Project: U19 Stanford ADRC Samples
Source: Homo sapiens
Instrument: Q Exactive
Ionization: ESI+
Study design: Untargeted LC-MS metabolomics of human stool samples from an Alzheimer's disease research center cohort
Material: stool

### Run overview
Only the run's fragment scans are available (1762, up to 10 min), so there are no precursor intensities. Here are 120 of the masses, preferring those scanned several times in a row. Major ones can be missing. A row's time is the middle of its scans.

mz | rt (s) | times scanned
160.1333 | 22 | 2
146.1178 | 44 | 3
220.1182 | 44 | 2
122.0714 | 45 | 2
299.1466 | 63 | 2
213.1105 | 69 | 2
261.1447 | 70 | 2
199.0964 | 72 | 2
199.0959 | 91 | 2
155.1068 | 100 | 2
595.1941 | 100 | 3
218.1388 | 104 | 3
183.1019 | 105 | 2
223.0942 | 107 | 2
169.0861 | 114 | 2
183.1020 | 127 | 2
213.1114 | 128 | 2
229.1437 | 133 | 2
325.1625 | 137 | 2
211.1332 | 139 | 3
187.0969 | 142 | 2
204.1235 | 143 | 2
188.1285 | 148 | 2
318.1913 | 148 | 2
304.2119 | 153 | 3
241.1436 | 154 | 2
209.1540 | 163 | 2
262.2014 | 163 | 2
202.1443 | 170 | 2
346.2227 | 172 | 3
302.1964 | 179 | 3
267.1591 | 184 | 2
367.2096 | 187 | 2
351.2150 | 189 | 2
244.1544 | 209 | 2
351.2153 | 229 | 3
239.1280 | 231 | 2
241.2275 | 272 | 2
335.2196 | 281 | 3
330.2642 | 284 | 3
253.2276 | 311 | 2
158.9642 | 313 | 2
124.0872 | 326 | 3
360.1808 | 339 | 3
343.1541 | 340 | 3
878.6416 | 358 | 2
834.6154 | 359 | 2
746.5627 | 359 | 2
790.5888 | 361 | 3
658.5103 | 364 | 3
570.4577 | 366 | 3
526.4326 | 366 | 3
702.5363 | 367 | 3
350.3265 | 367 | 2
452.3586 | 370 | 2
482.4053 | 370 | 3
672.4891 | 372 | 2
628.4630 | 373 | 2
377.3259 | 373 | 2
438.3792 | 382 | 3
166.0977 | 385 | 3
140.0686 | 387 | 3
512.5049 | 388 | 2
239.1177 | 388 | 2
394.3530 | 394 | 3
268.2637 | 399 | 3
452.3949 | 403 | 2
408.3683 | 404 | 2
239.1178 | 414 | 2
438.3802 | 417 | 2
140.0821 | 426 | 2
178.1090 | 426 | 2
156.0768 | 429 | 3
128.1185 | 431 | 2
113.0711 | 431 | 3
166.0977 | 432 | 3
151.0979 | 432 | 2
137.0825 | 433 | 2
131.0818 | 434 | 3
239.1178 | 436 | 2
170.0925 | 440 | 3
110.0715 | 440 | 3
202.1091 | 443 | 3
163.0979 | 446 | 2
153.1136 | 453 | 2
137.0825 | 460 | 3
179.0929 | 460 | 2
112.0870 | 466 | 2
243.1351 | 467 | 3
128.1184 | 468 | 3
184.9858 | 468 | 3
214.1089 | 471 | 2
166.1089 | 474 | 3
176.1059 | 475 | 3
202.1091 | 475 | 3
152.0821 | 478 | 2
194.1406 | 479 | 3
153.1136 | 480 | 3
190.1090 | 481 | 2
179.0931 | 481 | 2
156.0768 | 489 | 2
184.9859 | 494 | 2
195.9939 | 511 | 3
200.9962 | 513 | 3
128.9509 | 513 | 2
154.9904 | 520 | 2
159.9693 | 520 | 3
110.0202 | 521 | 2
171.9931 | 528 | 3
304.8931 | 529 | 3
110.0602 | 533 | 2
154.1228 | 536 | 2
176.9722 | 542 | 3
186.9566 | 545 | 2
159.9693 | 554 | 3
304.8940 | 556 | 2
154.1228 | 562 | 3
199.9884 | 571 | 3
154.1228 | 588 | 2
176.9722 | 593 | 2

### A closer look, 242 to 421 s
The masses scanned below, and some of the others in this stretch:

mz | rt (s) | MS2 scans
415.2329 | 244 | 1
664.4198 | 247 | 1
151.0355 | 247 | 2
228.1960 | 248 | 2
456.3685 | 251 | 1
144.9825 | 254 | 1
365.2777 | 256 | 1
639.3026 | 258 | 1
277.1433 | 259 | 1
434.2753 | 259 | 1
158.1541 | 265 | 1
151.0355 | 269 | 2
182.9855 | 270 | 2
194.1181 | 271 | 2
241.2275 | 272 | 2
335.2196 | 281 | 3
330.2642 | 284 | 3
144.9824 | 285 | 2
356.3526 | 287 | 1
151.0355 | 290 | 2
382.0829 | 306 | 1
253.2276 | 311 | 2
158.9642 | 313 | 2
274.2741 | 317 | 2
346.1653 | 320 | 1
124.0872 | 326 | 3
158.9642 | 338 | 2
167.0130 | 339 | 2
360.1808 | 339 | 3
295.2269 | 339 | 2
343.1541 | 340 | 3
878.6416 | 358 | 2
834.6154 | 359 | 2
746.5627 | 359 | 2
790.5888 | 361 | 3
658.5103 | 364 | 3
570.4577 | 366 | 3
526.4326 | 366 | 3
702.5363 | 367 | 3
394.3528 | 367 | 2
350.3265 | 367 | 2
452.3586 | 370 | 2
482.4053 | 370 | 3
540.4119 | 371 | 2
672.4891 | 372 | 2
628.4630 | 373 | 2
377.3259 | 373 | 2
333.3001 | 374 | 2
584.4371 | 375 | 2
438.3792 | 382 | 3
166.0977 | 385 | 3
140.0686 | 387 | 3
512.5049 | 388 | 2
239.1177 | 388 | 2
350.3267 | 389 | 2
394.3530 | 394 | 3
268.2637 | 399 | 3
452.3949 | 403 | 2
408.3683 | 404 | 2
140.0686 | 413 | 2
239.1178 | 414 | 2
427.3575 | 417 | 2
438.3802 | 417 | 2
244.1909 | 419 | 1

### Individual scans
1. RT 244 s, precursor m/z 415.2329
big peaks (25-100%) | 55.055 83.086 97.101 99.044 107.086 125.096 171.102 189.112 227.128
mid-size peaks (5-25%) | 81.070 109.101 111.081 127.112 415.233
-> The ion is C21H35O8+.
Assigned peaks: 415.233: C21H35O8+ precursor | 227.128: C12H19O4+ loss of C9H16O4 | 189.112: C9H17O4+ | 171.102: C9H15O3+ | 127.112: C8H15O+ | 125.096: C8H13O+ | 111.081: C7H11O+ | 109.101: C8H13+ | 107.086: C8H11+ | 99.044: C5H7O2+ | 97.101: C7H13+ | 83.086: C6H11+ | 81.070: C6H9+ | 55.055: C4H7+

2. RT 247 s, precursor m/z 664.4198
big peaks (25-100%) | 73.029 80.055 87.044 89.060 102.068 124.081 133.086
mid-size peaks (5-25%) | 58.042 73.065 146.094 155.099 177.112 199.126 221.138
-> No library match. Formula: undetermined. Fragments with one fitting formula: 133.086 C6H13O3+, 89.060 C4H9O2+, 87.044 C4H7O2+, 73.065 C4H9O+, 73.029 C3H5O2+.

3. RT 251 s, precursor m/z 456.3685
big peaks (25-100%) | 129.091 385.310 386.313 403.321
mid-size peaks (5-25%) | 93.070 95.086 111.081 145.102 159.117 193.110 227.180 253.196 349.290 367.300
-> The ion is C26H50NO5+. Class: Steroids and steroid derivatives.
Assigned peaks: 403.321: C26H43O3+ loss of 2 H2O + NH3 | 385.310: C26H41O2+ | 367.300: C26H39O+ | 227.180: C17H23+ | 193.110: C11H15NO2+• | 159.117: C12H15+ | 145.102: C11H13+ | 129.091: C7H13O2+ | 111.081: C7H11O+ | 95.086: C7H11+ | 93.070: C7H9+

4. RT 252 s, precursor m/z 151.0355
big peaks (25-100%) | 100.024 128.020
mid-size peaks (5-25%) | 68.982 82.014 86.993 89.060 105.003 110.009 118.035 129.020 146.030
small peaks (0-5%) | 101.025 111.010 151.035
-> Reads as magnesium adduct ion (MgC5H7N2O2+).

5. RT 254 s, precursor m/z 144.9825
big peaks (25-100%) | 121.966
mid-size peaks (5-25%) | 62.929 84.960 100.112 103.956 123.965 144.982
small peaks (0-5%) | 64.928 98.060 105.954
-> Reads as inorganic or metal-containing ion.

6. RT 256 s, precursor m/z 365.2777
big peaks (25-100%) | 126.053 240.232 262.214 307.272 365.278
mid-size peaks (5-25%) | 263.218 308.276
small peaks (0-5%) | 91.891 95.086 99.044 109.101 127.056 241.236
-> Lauramidopropyl betaine, CCCCCCCCCCCC(=O)NCCC[N+](C)(C)CC(=O)[O-] or a close isomer (C19H38N2O3, [M+Na]+). Class: Carboxylic acids and derivatives.
Assigned peaks: 365.278: C19H38N2NaO3+ precursor | 307.272: C17H36N2NaO+ loss of C2H2O2 | 262.214: C15H29NNaO+ loss of C4H9NO2 | 240.232: C15H30NO+ loss of C4H8NNaO2 | 126.053: C4H9NNaO2+

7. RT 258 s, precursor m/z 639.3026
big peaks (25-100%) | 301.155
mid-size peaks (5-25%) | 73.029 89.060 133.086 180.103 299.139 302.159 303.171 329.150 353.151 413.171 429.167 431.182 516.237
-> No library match. Formula: undetermined. Fragments with one fitting formula: 133.086 C6H13O3+, 89.060 C4H9O2+, 73.029 C3H5O2+.

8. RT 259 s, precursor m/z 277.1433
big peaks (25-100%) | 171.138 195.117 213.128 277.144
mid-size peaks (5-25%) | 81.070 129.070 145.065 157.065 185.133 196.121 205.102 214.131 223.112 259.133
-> The ion is C16H21O4+.
Assigned peaks: 277.144: C16H21O4+ precursor | 259.133: C16H19O3+ loss of H2O | 223.112: C16H15O+ loss of 3 H2O | 213.128: C15H17O+ loss of CH2O2 + H2O | 205.102: C16H13+ | 195.117: C15H15+ | 185.133: C14H17+ loss of C2H4O4 | 157.065: C11H9O+ loss of C5H12O3 | 145.065: C10H9O+ loss of C6H12O3 | 129.070: C10H9+ loss of C6H12O4 | 81.070: C6H9+ loss of C10H12O4

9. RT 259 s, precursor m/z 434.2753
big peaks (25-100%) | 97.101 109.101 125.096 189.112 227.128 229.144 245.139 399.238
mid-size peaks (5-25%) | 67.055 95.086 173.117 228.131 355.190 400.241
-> C21H40NO8+; most likely C21H36O8 as [M+NH4]+. No structure assigned.
Assigned peaks: 399.238: C21H35O7+ loss of H2O + NH3 | 245.139: C12H21O5+ loss of C9H19NO3 | 229.144: C12H21O4+ | 227.128: C12H19O4+ | 189.112: C9H17O4+ | 173.117: C9H17O3+ | 125.096: C8H13O+ | 109.101: C8H13+ | 97.101: C7H13+ | 95.086: C7H11+ | 67.055: C5H7+

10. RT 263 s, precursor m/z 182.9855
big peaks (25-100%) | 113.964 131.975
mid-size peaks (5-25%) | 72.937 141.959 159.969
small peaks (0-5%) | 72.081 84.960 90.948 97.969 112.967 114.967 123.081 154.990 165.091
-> Reads as inorganic or metal-containing ion.

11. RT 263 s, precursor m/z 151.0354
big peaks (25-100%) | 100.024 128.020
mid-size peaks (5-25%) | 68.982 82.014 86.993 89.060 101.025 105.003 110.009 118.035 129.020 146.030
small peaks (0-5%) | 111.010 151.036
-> Reads as magnesium adduct ion (MgC5H7N2O2+).

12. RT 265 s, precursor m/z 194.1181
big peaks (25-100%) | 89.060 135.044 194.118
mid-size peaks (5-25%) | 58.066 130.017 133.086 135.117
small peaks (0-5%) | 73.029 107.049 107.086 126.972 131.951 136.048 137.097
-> Best ion formula, uncertain: C11H16NO2+.
Possible structures for C11H16NO2 [M]+ (probability): (3-carboxyphenyl)methyl-trimethylazanium, C[N+](C)(C)Cc1cccc(C(=O)O)c1, p=0.29 | (4-carboxyphenyl)methyl-trimethylazanium, C[N+](C)(C)Cc1ccc(C(=O)O)cc1, p=0.05 | other, p=0.66
Assigned peaks: 194.118: C11H16NO2+ precursor | 137.097: C9H13O+ loss of C2H3NO | 135.117: C10H15+ loss of CHNO2 | 135.044: C8H7O2+ loss of C3H9N | 107.086: C8H11+ loss of C3H5NO2 | 107.049: C7H7O+ loss of C4H9NO | 73.029: C3H5O2+ loss of C8H11N | 58.066: C3H8N+ loss of C8H8O2

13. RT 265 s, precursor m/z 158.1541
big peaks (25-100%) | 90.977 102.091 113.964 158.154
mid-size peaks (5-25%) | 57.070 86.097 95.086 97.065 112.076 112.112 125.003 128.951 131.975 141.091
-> The ion is C9H20NO+. A better scan would help confirm this.

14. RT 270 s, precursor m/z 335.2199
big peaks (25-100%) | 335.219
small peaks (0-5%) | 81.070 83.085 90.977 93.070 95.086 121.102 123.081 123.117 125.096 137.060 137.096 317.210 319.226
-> The ion is C18H32NaO4+. Another ion of the same compound would help confirm this.
Assigned peaks: 335.219: C18H32NaO4+ precursor | 317.210: C18H30NaO3+ loss of H2O | 137.096: C9H13O+ loss of C9H19NaO3 | 137.060: C8H9O2+ | 125.096: C8H13O+ | 123.117: C9H15+ | 123.081: C8H11O+ | 121.102: C9H13+ | 95.086: C7H11+ | 93.070: C7H9+ | 83.085: C6H11+ | 81.070: C6H9+

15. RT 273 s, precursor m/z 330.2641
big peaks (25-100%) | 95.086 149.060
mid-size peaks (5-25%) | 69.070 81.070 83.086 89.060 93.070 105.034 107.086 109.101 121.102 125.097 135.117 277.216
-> C18H36NO4+; most likely C18H32O4 as [M+NH4]+. No structure assigned.
Assigned peaks: 149.060: C9H9O2+ | 135.117: C10H15+ | 125.097: C8H13O+ | 121.102: C9H13+ | 109.101: C8H13+ | 107.086: C8H11+ | 105.034: C7H5O+ | 95.086: C7H11+ | 93.070: C7H9+ | 83.086: C6H11+ | 81.070: C6H9+ | 69.070: C5H9+

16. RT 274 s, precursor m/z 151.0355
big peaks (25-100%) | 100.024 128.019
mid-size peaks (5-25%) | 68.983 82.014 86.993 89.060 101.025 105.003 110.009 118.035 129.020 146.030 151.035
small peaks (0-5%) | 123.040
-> Reads as magnesium adduct ion (MgC5H7N2O2+).

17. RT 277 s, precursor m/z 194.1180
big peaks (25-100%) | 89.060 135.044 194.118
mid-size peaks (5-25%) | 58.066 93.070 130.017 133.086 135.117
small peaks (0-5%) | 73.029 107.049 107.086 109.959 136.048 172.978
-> Best ion formula, uncertain: C11H16NO2+.
Assigned peaks: 194.118: C11H16NO2+ precursor | 135.117: C10H15+ loss of CHNO2 | 135.044: C8H7O2+ loss of C3H9N | 107.086: C8H11+ loss of C3H5NO2 | 107.049: C7H7O+ loss of C4H9NO | 93.070: C7H9+ loss of C4H7NO2 | 73.029: C3H5O2+ loss of C8H11N | 58.066: C3H8N+ loss of C8H8O2

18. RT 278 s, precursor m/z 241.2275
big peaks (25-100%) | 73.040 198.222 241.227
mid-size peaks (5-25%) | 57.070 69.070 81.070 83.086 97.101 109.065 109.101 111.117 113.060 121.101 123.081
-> C14H29N2O+; most likely C14H28N2O as [M+H]+. No structure assigned.
Possible structures for C14H28N2O [M+H]+ (probability): 5,5-dipentyl-1,3-diazinan-2-one, CCCCCC1(CCCCC)CNC(=O)NC1, p=0.08 | 4-undecylimidazolidin-2-one, CCCCCCCCCCCC1CNC(=O)N1, p=0.08 | other, p=0.84
Assigned peaks: 241.227: C14H29N2O+ precursor | 198.222: C13H28N+ loss of HNCO | 123.081: C8H11O+ | 121.101: C9H13+ | 111.117: C8H15+ loss of C6H14N2O | 109.101: C8H13+ loss of C6H16N2O | 109.065: C7H9O+ | 97.101: C7H13+ loss of C7H16N2O | 83.086: C6H11+ loss of C8H18N2O | 81.070: C6H9+ loss of C8H20N2O | 73.040: C2H5N2O+ loss of C12H24 | 69.070: C5H9+ loss of C9H20N2O | 57.070: C4H9+ loss of C10H20N2O

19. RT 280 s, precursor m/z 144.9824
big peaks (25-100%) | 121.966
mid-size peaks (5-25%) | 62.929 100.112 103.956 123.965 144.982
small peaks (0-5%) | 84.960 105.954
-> Reads as inorganic or metal-containing ion.

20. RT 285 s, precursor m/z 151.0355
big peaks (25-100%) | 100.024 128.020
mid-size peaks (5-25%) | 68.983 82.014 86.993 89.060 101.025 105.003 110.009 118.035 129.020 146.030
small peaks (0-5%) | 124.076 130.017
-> Reads as magnesium adduct ion (MgC5H7N2O2+).

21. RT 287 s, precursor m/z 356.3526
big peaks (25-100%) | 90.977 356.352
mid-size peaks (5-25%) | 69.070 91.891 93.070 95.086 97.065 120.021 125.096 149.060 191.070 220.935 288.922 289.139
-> Best ion formula, uncertain: C22H46NO2+.

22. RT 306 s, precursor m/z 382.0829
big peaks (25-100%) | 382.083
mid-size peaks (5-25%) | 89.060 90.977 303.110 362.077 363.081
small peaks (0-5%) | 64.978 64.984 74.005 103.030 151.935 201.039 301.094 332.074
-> Likely celecoxib, Cc1ccc(-c2cc(C(F)(F)F)nn2-c2ccc(S(N)(=O)=O)cc2)cc1 (C17H14F3N3O2S, [M+H]+). Class: Azoles.
Possible structures for C17H14F3N3O2S [M+H]+ (probability): celecoxib, Cc1ccc(-c2cc(C(F)(F)F)nn2-c2ccc(S(N)(=O)=O)cc2)cc1, p=0.84 | Cc1cccc(-c2cc(C(F)(F)F)nn2-c2ccc(S(N)(=O)=O)cc2)c1, p=0.04 | other, p=0.12
Assigned peaks: 382.083: C17H15F3N3O2S+ precursor | 362.077: C17H14F2N3O2S+ loss of HF | 303.110: C17H14F3N2+ (piece *c1ccc(-n2nc(C(F)(F)F)cc2-c2ccc(C)cc2)cc1) | 201.039: C9H10FO2S+ loss of C8H5F2N3 | 74.005: C2H4NS+

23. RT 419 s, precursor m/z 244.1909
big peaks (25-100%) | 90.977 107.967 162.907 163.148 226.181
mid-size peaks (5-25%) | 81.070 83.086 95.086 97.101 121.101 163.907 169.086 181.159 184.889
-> C13H26NO3+; most likely C13H25NO3 as [M+H]+. No structure assigned. Some main peaks are unassigned, so the spectrum may be mixed.

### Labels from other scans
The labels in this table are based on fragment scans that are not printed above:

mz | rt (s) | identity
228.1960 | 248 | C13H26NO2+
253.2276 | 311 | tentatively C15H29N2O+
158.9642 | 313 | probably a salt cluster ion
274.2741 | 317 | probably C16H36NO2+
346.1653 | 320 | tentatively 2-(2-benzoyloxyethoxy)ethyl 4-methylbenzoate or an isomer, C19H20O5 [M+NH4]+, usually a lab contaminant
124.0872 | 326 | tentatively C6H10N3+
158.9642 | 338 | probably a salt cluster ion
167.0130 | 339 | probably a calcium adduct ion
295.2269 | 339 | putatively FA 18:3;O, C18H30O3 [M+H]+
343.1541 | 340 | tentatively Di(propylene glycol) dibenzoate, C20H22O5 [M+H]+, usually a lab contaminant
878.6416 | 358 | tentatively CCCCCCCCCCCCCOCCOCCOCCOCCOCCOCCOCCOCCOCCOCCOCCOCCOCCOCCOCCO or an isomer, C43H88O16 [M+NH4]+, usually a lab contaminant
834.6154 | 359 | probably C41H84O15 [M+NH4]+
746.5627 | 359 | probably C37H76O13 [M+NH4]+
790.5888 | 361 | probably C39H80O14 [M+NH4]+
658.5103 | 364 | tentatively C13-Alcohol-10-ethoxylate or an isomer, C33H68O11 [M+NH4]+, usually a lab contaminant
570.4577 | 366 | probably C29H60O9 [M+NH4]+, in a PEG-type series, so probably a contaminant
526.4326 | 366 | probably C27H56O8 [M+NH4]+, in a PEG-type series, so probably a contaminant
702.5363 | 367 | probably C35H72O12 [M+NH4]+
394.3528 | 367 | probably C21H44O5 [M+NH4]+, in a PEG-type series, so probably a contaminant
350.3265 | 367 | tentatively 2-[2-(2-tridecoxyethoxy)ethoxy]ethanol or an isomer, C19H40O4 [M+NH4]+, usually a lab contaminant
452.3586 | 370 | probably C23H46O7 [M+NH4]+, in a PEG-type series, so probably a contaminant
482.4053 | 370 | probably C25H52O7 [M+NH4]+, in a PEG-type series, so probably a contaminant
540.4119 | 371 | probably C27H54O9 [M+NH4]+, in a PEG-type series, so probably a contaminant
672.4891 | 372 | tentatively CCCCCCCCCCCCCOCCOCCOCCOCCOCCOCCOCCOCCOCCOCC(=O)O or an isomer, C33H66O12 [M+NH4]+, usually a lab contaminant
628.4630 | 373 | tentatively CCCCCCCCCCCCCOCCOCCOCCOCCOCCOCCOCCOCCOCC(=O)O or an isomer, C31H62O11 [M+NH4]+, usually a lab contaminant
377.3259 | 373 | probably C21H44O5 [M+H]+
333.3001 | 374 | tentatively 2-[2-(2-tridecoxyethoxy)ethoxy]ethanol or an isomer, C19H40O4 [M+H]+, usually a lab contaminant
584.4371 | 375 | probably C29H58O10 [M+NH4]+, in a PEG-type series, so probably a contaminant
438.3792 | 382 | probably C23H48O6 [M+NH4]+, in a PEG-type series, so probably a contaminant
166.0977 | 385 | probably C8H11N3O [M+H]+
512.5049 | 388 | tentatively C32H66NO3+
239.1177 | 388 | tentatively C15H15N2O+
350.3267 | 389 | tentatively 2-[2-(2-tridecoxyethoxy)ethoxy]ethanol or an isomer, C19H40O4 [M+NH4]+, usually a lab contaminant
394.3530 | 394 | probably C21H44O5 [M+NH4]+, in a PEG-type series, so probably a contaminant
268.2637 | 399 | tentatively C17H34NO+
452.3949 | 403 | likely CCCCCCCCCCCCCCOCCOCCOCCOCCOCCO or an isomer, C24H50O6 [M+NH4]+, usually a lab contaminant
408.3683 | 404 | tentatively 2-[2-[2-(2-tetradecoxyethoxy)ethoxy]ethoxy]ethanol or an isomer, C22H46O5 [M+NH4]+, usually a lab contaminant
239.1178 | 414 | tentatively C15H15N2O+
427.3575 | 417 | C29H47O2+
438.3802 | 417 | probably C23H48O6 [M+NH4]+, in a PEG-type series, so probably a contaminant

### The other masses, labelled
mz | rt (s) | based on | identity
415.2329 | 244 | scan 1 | C21H35O8+
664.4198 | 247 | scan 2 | unassigned
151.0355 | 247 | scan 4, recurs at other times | probably a magnesium adduct ion (perhaps background, or a peak's tail)
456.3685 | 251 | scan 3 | C26H50NO5+
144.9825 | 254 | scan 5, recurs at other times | probably an inorganic or metal-containing ion (perhaps background, or a peak's tail)
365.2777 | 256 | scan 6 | Lauramidopropyl betaine or an isomer, C19H38N2O3 [M+Na]+, usually a lab contaminant
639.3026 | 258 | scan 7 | unassigned
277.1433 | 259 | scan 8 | C16H21O4+
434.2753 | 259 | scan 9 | probably C21H36O8 [M+NH4]+
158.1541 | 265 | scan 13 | probably C9H20NO+
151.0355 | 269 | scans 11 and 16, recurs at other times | probably a magnesium adduct ion (perhaps background, or a peak's tail)
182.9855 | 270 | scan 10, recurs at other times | probably an inorganic or metal-containing ion (perhaps background, or a peak's tail)
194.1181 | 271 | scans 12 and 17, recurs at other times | tentatively C11H16NO2+ (perhaps background, or a peak's tail)
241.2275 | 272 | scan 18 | probably C14H28N2O [M+H]+
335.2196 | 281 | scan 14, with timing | probably [M+Na]+ of the molecule that gives 330.2642 (C18H32O4)
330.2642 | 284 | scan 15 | probably C18H32O4 [M+NH4]+
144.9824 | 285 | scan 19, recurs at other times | probably an inorganic or metal-containing ion (perhaps background, or a peak's tail)
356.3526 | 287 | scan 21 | tentatively C22H46NO2+
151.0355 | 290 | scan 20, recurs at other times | probably a magnesium adduct ion (perhaps background, or a peak's tail)
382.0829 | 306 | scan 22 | likely celecoxib, C17H14F3N3O2S [M+H]+
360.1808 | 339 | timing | probably [M+NH4]+ of the molecule that gives 343.1541 (tentatively Di(propylene glycol) dibenzoate), usually a lab contaminant
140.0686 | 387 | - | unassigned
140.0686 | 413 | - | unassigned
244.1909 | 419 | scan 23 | probably C13H25NO3 [M+H]+ (the spectrum may be mixed)

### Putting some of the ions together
- At 284 s, 2 masses probably come from one molecule, C18H32O4: 330.2642 [M+NH4]+ and 335.2196 [M+Na]+.
- At 340 s, 2 masses probably come from one molecule, tentatively Di(propylene glycol) dibenzoate (C20H22O5), usually a lab contaminant: 343.1541 [M+H]+ and 360.1808 [M+NH4]+.